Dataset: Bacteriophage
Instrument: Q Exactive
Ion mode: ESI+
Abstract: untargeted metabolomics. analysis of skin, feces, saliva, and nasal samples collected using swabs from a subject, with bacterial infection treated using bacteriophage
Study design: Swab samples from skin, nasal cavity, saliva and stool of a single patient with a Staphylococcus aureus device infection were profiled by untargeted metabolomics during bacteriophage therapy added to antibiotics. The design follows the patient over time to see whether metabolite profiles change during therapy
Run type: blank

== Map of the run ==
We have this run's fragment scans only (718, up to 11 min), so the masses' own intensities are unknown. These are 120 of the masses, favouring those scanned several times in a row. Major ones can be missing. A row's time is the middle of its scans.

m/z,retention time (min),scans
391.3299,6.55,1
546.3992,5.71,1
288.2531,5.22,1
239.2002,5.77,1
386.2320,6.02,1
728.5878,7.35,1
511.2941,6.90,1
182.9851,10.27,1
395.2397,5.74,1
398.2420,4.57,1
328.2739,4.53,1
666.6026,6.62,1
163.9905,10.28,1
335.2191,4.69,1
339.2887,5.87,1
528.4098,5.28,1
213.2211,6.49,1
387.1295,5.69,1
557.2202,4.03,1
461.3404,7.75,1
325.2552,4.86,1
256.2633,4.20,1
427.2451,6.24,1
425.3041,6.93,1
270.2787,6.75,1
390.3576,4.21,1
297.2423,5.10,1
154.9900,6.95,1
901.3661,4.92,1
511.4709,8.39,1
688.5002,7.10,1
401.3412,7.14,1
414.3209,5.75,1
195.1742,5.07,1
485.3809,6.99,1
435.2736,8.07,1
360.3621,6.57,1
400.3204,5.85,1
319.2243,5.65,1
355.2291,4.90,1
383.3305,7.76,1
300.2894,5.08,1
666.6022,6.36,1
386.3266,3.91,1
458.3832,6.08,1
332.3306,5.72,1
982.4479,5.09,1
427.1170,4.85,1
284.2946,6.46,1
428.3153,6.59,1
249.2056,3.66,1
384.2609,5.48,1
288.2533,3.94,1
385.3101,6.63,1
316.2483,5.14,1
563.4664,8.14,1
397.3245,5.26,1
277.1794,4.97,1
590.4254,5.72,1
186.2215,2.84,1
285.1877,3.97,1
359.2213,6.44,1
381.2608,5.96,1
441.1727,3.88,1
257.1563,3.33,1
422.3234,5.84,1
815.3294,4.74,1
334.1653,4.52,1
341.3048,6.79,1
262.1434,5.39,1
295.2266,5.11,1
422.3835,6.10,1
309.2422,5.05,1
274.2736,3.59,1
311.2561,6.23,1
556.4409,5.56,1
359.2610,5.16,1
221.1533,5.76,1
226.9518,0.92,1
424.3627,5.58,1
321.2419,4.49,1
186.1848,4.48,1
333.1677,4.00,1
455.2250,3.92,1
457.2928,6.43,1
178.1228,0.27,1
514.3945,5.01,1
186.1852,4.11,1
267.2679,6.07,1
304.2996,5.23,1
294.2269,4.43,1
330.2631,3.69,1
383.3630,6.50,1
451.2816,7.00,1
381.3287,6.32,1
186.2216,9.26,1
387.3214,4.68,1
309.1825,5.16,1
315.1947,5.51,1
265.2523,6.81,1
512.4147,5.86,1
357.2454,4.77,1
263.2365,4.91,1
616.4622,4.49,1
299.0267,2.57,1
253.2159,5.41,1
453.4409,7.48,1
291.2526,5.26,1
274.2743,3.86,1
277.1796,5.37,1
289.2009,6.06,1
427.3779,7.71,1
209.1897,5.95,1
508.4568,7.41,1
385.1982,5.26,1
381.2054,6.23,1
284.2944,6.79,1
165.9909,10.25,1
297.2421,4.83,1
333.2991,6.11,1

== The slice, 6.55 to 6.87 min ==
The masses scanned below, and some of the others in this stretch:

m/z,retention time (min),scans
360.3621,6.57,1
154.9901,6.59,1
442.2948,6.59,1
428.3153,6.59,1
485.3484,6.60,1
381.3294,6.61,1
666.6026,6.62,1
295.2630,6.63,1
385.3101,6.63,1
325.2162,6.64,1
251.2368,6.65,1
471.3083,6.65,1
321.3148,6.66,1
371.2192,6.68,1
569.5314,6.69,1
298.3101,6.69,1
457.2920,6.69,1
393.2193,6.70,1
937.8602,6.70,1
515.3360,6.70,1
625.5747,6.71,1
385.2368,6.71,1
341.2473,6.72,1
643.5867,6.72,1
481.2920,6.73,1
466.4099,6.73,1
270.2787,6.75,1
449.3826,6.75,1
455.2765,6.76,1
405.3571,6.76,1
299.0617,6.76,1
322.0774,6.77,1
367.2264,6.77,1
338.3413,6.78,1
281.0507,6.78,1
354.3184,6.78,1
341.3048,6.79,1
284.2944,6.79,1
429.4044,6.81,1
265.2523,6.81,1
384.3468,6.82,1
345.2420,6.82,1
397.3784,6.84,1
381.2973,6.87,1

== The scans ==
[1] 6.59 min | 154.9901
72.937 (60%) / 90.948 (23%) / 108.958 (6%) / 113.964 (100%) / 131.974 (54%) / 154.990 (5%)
Reads as inorganic or metal-containing ion.

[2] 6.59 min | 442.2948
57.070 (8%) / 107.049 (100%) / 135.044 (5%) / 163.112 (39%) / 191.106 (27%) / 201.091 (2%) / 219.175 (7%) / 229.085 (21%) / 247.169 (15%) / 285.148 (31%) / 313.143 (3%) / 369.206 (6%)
Likely formula C27H36O4 ([M+NH4]+, ion C27H40NO4+). Likely class: Benzene and substituted derivatives.
Fragment ions: 57.070 C4H9+; 107.049 C7H7O+; 135.044 C8H7O2+; 163.112 C11H15O+; 191.106 C12H15O2+; 219.175 C15H23O+; 229.085 C14H13O3+; 247.169 C16H23O2+ (C11H17NO2 lost); 285.148 C18H21O3+ (C9H19NO lost); 369.206 C23H29O4+ (C4H11N lost)

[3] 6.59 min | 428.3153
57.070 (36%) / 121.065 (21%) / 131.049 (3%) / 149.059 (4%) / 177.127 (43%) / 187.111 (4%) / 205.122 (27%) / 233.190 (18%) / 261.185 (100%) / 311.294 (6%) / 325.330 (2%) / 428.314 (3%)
Likely formula C27H38O3 ([M+NH4]+, ion C27H42NO3+). Likely class: Benzene and substituted derivatives.
Fragment ions: 57.070 C4H9+; 121.065 C8H9O+; 177.127 C12H17O+; 205.122 C13H17O2+; 233.190 C16H25O+ (C11H17NO2 lost); 261.185 C17H25O2+ (C10H17NO lost); 428.314 precursor

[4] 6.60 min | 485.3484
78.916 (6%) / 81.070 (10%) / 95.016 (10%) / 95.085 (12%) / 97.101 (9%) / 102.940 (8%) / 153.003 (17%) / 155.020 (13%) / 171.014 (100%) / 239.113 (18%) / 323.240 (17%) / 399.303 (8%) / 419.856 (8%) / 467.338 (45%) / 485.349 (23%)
Mass differences fit H2O to 467.338. Low-mass fragments fit 97.101 C7H13+, 95.085 C7H11+, 81.070 C6H9+. No confident formula. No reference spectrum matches.

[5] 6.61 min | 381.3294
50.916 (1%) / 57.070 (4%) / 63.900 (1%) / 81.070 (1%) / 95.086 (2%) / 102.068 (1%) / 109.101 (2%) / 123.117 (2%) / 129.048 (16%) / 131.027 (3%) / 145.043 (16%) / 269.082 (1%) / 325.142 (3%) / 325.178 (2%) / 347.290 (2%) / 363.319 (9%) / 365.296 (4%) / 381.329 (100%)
Mass differences fit H2O to 363.319. Low-mass fragments fit 123.117 C9H15+, 109.101 C8H13+, 95.086 C7H11+, 81.070 C6H9+, 57.070 C4H9+. No confident formula. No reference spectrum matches.

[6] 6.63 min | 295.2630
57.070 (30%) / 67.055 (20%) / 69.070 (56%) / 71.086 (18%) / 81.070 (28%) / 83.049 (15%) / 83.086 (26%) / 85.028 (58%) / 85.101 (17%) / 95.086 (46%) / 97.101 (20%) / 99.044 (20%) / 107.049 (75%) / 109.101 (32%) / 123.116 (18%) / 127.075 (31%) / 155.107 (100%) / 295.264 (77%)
Ion formula C19H35O2+; adduct and structure open.
Fragment ions: 57.070 C4H9+; 67.055 C5H7+; 69.070 C5H9+; 71.086 C5H11+; 81.070 C6H9+; 83.049 C5H7O+; 83.086 C6H11+; 85.028 C4H5O2+; 85.101 C6H13+; 95.086 C7H11+; 97.101 C7H13+ (C12H22O2 lost); 99.044 C5H7O2+ (C14H28 lost); 107.049 C7H7O+; 109.101 C8H13+ (C11H22O2 lost); 123.116 C9H15+ (C10H20O2 lost); 127.075 C7H11O2+ (C12H24 lost); 155.107 C9H15O2+ (C10H20 lost); 295.264 precursor

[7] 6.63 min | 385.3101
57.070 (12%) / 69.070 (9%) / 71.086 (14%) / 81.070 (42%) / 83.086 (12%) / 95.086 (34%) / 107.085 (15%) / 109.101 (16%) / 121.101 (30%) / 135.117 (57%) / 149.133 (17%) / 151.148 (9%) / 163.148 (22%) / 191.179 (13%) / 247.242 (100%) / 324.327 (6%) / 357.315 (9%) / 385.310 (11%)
Tentative composition C26H41O2+.
Fragment ions: 57.070 C4H9+; 69.070 C5H9+; 71.086 C5H11+; 81.070 C6H9+; 83.086 C6H11+; 95.086 C7H11+; 107.085 C8H11+; 109.101 C8H13+; 121.101 C9H13+; 135.117 C10H15+; 149.133 C11H17+; 151.148 C11H19+; 163.148 C12H19+; 191.179 C14H23+ (C12H18O2 lost); 247.242 C18H31+ (C8H10O2 lost); 357.315 C25H41O+ (CO lost); 385.310 precursor

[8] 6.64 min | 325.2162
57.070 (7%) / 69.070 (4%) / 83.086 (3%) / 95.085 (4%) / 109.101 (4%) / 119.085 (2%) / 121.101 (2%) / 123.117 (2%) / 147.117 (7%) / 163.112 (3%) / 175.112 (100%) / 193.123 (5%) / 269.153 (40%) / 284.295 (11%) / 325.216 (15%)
Ion formula C22H29O2+; adduct and structure open.
Fragment ions: 57.070 C4H9+; 109.101 C8H13+; 147.117 C11H15+ (C11H14O2 lost); 175.112 C12H15O+ (C10H14O lost); 193.123 C12H17O2+ (C10H12 lost); 269.153 C18H21O2+ (C4H8 lost); 325.216 precursor

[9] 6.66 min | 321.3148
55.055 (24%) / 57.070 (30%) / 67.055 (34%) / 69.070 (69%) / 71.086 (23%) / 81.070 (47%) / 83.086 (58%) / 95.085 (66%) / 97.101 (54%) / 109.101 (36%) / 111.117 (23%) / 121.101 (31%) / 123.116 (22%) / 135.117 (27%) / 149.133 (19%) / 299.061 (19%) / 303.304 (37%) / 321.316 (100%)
Likely formula C22H42O2 ([M+H-H2O]+, ion C22H41O+). Likely class: Fatty Acyls.
Fragment ions: 55.055 C4H7+; 57.070 C4H9+; 67.055 C5H7+; 69.070 C5H9+; 71.086 C5H11+; 81.070 C6H9+; 83.086 C6H11+; 95.085 C7H11+; 97.101 C7H13+; 109.101 C8H13+; 111.117 C8H15+; 121.101 C9H13+; 123.116 C9H15+ (C13H26O lost); 135.117 C10H15+ (C12H26O lost); 149.133 C11H17+ (C11H24O lost); 303.304 C22H39+ (H2O lost); 321.316 precursor

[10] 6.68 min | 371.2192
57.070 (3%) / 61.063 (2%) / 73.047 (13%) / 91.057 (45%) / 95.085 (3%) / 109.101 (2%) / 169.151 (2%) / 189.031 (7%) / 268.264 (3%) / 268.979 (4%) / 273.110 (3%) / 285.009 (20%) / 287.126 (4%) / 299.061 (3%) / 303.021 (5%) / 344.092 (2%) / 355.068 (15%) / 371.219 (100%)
Reads as siloxane background ion.

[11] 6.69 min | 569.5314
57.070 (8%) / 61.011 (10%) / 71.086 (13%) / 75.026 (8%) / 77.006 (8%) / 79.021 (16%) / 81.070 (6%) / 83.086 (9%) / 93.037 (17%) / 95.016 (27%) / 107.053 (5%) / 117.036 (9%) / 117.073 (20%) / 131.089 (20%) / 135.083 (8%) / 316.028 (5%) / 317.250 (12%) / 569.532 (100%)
Low-mass fragments fit 83.086 C6H11+, 81.070 C6H9+, 71.086 C5H11+, 57.070 C4H9+. Formula candidates: C36H73O2S+ 0.10. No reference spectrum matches.

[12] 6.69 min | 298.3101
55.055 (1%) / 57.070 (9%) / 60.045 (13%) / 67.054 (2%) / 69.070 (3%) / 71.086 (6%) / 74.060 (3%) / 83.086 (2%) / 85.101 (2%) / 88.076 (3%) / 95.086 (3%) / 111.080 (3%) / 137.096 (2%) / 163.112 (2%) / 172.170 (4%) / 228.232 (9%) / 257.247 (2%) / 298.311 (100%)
Likely formula C19H39NO ([M+H]+, ion C19H40NO+).
Structure candidates for C19H39NO [M+H]+, most likely first: amylamine-C14:0, CCCCCCCCCCCCCC(=O)NCCCCC, p=19%; N-nonyldecanamide, CCCCCCCCCNC(=O)CCCCCCCCC, p=5%; N-heptadecylacetamide, CCCCCCCCCCCCCCCCCNC(C)=O, p=4%; N-(7-methyloctyl)decanamide, CCCCCCCCCC(=O)NCCCCCCC(C)C, p=4%; other, p=68%
Fragment ions: 55.055 C4H7+; 57.070 C4H9+; 60.045 C2H6NO+; 67.054 C5H7+; 69.070 C5H9+; 71.086 C5H11+; 74.060 C3H8NO+; 83.086 C6H11+; 85.101 C6H13+; 88.076 C4H10NO+; 95.086 C7H11+; 111.080 C7H11O+; 172.170 C10H22NO+ (C9H18 lost); 228.232 C14H30NO+ (C5H10 lost); 298.311 precursor

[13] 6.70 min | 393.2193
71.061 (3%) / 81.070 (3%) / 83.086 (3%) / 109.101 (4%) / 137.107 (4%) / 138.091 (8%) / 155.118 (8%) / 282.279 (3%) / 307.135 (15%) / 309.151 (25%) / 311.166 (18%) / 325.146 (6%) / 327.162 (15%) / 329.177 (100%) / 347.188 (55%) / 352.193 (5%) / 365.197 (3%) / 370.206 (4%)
Low-mass fragments fit 155.118 C8H15N2O+, 138.091 C8H12NO+. No confident formula. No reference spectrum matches.

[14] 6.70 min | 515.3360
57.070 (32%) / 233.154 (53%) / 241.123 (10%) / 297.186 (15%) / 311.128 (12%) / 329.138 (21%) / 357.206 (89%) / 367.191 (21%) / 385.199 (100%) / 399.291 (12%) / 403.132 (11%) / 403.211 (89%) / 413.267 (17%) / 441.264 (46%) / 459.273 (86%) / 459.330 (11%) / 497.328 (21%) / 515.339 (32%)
Tentative composition C31H47O6+.
Fragment ions: 57.070 C4H9+; 233.154 C15H21O2+; 297.186 C20H25O2+; 329.138 C19H21O5+ (C12H26O lost); 357.206 C22H29O4+ (C9H18O2 lost); 385.199 C23H29O5+ (C8H18O lost); 403.211 C23H31O6+ (C8H16 lost); 441.264 C27H37O5+ (C4H10O lost); 459.273 C27H39O6+ (C4H8 lost); 515.339 precursor

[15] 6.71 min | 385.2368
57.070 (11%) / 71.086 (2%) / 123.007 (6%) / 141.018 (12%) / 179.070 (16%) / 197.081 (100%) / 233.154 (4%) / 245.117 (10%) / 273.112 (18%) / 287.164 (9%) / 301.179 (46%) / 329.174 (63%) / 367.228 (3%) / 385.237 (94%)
Ion formula C24H33O4+; adduct and structure open.
Fragment ions: 57.070 C4H9+; 141.018 C6H5O4+; 179.070 C10H11O3+; 197.081 C10H13O4+ (C14H20 lost); 233.154 C15H21O2+ (C9H12O2 lost); 245.117 C15H17O3+ (C9H16O lost); 273.112 C16H17O4+ (C8H16 lost); 287.164 C18H23O3+ (C6H10O lost); 301.179 C19H25O3+ (C5H8O lost); 329.174 C20H25O4+ (C4H8 lost); 385.237 precursor

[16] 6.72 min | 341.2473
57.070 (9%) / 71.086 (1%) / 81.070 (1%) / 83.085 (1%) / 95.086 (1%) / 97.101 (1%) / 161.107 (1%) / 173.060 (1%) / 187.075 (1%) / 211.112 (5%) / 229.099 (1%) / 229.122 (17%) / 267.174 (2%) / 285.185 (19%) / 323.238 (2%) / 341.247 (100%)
Ion formula C23H33O2+; adduct and structure open.
Fragment ions: 57.070 C4H9+; 211.112 C15H15O+ (C8H18O lost); 229.122 C15H17O2+ (C8H16 lost); 267.174 C19H23O+ (C4H10O lost); 285.185 C19H25O2+ (C4H8 lost); 323.238 C23H31O+ (H2O lost); 341.247 precursor

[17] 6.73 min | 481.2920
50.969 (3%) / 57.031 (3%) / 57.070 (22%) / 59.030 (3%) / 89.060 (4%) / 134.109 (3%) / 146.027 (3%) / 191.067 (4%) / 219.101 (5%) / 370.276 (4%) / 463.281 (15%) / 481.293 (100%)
Tentative composition C28H42NaO5+. This ion alone may not settle the call.
Fragment ions: 57.070 C4H9+; 134.109 C10H14+•; 191.067 C9H12NaO3+; 219.101 C13H15O3+; 463.281 C28H40NaO4+ (H2O lost); 481.293 precursor

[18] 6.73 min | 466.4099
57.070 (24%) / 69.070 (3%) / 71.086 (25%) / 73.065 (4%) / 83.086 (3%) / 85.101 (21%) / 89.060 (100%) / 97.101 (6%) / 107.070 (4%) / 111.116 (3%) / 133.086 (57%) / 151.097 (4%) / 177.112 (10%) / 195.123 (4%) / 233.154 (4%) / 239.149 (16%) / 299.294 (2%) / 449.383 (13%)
Tentatively CCCCCCCCCCCCCCCOCCOCCOCCOCCOCCO or a related isomer (C25H52O6, [M+NH4]+). Likely class: Organooxygen compounds.
Fragment ions: 57.070 C4H9+; 71.086 C5H11+; 73.065 C4H9O+; 85.101 C6H13+; 97.101 C7H13+; 107.070 C4H11O3+; 195.123 C8H19O5+; 239.149 C10H23O6+; 449.383 C25H53O6+ (NH3 lost)

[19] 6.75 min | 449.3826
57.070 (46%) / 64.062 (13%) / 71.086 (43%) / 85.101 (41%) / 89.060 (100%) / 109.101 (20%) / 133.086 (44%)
Appears at about the same time as scan 18, and the two masses fit one molecule, C25H52O6, as [M+NH4]+ there and [M+H]+ here. Tentatively CCCCCCCCCCCCCCCOCCOCCOCCOCCOCCO or a related isomer (C25H52O6, [M+H]+). Likely class: Organooxygen compounds.
Fragment ions: 57.070 C4H9+; 71.086 C5H11+; 85.101 C6H13+; 109.101 C8H13+

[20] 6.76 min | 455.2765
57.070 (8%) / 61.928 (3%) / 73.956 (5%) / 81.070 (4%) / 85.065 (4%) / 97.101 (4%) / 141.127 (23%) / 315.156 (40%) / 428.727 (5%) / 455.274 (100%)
Formula candidates: C21H44O8P+ 0.69; C26H40NaO5+ 0.12. If right, neutral C21H43O8P, [M+H]+. Under C21H44O8P+: assigned ions: 315.156 C12H28O7P+, 141.127 C9H17O+, 97.101 C7H13+, 85.065 C5H9O+, 81.070 C6H9+, 57.070 C4H9+. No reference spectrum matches.

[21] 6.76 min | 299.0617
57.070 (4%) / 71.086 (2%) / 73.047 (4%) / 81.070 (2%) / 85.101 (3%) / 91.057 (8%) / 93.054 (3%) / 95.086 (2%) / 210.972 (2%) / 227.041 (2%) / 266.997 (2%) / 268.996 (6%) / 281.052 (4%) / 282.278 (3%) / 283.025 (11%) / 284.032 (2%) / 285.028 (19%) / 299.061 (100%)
Reads as metal adduct ion.

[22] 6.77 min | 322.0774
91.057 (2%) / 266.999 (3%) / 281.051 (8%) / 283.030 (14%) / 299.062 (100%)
Reads as siloxane background ion.

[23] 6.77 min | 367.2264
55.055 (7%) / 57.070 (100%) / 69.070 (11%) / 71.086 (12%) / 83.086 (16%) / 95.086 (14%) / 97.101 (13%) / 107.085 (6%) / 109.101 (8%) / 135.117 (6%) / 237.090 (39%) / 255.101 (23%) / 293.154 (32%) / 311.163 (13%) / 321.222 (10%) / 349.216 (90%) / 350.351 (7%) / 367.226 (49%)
Ion formula C24H31O3+; adduct and structure open.
Fragment ions: 55.055 C4H7+; 57.070 C4H9+; 69.070 C5H9+; 71.086 C5H11+; 83.086 C6H11+; 95.086 C7H11+; 97.101 C7H13+; 107.085 C8H11+; 109.101 C8H13+; 135.117 C10H15+; 237.090 C16H13O2+ (C8H18O lost); 255.101 C16H15O3+ (C8H16 lost); 293.154 C20H21O2+ (C4H10O lost); 311.163 C20H23O3+ (C4H8 lost); 321.222 C23H29O+ (CH2O2 lost); 349.216 C24H29O2+ (H2O lost); 367.226 precursor

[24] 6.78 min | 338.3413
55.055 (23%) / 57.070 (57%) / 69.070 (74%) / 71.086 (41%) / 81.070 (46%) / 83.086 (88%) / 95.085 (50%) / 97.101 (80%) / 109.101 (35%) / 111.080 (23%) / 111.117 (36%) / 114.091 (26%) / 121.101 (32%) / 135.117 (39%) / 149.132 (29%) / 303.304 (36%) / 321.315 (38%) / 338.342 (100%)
Ion formula C22H44NO+; adduct and structure open. Likely class: Fatty Acyls.
Fragment ions: 55.055 C4H7+; 57.070 C4H9+; 69.070 C5H9+; 71.086 C5H11+; 81.070 C6H9+; 83.086 C6H11+; 95.085 C7H11+; 97.101 C7H13+; 109.101 C8H13+; 111.080 C7H11O+; 111.117 C8H15+; 114.091 C6H12NO+; 121.101 C9H13+; 135.117 C10H15+; 149.132 C11H17+; 303.304 C22H39+ (H2O + NH3 lost); 321.315 C22H41O+ (NH3 lost); 338.342 precursor

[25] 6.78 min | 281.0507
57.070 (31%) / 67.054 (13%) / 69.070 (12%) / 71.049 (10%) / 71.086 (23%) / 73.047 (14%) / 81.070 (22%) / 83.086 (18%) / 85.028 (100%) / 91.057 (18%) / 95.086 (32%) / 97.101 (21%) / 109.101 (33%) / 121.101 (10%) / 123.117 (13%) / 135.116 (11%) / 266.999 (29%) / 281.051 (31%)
Low-mass fragments fit 85.028 C4H5O2+, 71.086 C5H11+, 71.049 C4H7O+, 69.070 C5H9+, 67.054 C5H7+, 57.070 C4H9+. No confident formula. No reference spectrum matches.

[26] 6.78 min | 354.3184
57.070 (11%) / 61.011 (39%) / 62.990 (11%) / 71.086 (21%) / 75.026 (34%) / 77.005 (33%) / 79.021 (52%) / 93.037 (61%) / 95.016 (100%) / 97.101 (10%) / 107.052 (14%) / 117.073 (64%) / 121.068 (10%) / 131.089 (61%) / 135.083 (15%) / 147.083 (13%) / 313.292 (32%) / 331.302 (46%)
Low-mass fragments fit 97.101 C7H13+, 71.086 C5H11+, 57.070 C4H9+. No confident formula. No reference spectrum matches.

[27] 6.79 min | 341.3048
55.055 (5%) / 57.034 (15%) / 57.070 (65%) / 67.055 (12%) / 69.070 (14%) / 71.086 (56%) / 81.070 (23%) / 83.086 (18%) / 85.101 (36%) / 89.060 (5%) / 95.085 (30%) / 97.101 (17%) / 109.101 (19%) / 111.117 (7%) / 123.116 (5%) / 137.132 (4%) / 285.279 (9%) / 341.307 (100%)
Ion formula C21H41O3+; adduct and structure open. Likely class: Glycerolipids.
Fragment ions: 55.055 C4H7+; 57.034 C3H5O+; 57.070 C4H9+; 67.055 C5H7+; 69.070 C5H9+; 71.086 C5H11+; 81.070 C6H9+; 83.086 C6H11+; 85.101 C6H13+; 95.085 C7H11+; 97.101 C7H13+; 109.101 C8H13+; 111.117 C8H15+; 123.116 C9H15+; 137.132 C10H17+; 285.279 C18H37O2+ (C3H4O lost); 341.307 precursor

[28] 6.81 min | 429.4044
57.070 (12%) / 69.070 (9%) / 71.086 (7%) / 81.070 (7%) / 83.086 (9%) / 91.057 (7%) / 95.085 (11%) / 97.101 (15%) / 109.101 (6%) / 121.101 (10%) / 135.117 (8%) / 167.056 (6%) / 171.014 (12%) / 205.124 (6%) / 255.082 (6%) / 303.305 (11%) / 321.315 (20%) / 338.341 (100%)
Ion formula C25H53N2O3+; adduct and structure open.
Fragment ions: 57.070 C4H9+; 69.070 C5H9+; 71.086 C5H11+; 81.070 C6H9+; 83.086 C6H11+; 95.085 C7H11+; 97.101 C7H13+; 109.101 C8H13+; 121.101 C9H13+; 135.117 C10H15+; 303.305 C22H39+; 321.315 C22H41O+; 338.341 C22H44NO+ (C3H9NO2 lost)

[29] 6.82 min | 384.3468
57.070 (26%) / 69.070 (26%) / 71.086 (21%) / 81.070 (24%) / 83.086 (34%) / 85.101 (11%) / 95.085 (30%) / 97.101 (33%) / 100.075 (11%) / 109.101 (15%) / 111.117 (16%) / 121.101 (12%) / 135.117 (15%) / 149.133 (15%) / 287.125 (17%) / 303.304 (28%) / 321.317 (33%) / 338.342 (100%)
Likely formula C23H45NO3 ([M+H]+, ion C23H46NO3+).
Structure candidates for C23H45NO3 [M+H]+, most likely first: 23-amino-23-oxotricosanoic acid, NC(=O)CCCCCCCCCCCCCCCCCCCCCC(=O)O, p=14%; other, p=86%
Fragment ions: 57.070 C4H9+; 69.070 C5H9+; 71.086 C5H11+; 81.070 C6H9+; 83.086 C6H11+; 85.101 C6H13+; 95.085 C7H11+; 97.101 C7H13+; 100.075 C5H10NO+; 109.101 C8H13+; 111.117 C8H15+; 121.101 C9H13+; 135.117 C10H15+; 149.133 C11H17+; 303.304 C22H39+; 338.342 C22H44NO+ (CH2O2 lost)

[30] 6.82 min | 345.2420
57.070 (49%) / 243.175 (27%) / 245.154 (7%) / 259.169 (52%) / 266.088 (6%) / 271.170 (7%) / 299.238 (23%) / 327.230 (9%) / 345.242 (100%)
Ion formula C22H33O3+; adduct and structure open.
Fragment ions: 57.070 C4H9+; 243.175 C17H23O+ (C5H10O2 lost); 245.154 C16H21O2+ (C6H12O lost); 259.169 C17H23O2+ (C5H10O lost); 271.170 C18H23O2+ (C4H10O lost); 345.242 precursor

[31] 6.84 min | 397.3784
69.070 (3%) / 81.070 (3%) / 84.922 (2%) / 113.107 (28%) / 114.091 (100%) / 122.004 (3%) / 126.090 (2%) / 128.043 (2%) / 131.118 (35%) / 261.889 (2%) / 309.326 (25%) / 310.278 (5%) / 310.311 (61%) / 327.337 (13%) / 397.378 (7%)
Likely formula C24H48N2O2 ([M+H]+, ion C24H49N2O2+).
Fragment ions: 113.107 C6H13N2+; 114.091 C6H12NO+; 131.118 C6H15N2O+; 309.326 C20H41N2+ (C4H8O2 lost); 310.311 C20H40NO+ (C4H9NO lost); 327.337 C20H43N2O+ (C4H6O lost); 397.378 precursor

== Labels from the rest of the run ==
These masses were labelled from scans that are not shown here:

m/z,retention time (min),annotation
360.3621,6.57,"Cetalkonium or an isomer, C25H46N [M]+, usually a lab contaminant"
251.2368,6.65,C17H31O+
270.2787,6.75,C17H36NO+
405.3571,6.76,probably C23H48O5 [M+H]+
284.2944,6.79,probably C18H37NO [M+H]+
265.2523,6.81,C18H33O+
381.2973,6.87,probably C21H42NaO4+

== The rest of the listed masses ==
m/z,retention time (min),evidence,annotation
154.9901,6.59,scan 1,probably an inorganic or metal-containing ion
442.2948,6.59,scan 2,probably C27H36O4 [M+NH4]+
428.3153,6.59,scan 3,probably C27H38O3 [M+NH4]+
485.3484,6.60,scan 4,not assigned
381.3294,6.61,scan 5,not assigned
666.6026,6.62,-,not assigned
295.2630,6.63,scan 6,C19H35O2+
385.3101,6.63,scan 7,tentatively C26H41O2+
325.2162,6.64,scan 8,C22H29O2+
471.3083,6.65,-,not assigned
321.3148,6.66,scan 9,probably C22H42O2 [M+H-H2O]+
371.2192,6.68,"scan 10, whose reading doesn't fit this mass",not assigned
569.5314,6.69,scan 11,not assigned
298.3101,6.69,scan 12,probably C19H39NO [M+H]+
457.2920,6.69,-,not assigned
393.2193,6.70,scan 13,not assigned
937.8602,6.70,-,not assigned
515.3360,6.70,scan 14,tentatively C31H47O6+
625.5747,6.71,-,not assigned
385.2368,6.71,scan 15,C24H33O4+
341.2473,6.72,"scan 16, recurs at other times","C23H33O2+ (perhaps background, or a peak's tail)"
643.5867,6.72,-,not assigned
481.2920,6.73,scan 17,tentatively C28H42NaO5+
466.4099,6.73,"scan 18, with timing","probably [M+NH4]+ of the molecule that gives 449.3826 (tentatively CCCCCCCCCCCCCCCOCCOCCOCCOCCOCCO or an isomer), usually a lab contaminant"
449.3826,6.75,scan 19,"tentatively CCCCCCCCCCCCCCCOCCOCCOCCOCCOCCO or an isomer, C25H52O6 [M+H]+, usually a lab contaminant"
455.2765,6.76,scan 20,not assigned
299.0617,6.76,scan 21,probably a metal adduct ion
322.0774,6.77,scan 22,probably a siloxane background ion
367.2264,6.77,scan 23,C24H31O3+
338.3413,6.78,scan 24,C22H44NO+
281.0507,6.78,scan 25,not assigned
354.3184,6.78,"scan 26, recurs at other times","not assigned (perhaps background, or a peak's tail)"
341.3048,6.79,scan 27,C21H41O3+
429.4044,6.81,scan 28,C25H53N2O3+
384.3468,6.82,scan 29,probably C23H45NO3 [M+H]+
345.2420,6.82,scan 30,C22H33O3+
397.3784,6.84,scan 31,probably C24H48N2O2 [M+H]+

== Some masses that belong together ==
- At 6.75 min, 2 masses probably come from one molecule, tentatively CCCCCCCCCCCCCCCOCCOCCOCCOCCOCCO or an isomer (C25H52O6), usually a lab contaminant: 449.3826 [M+H]+ and 466.4099 [M+NH4]+.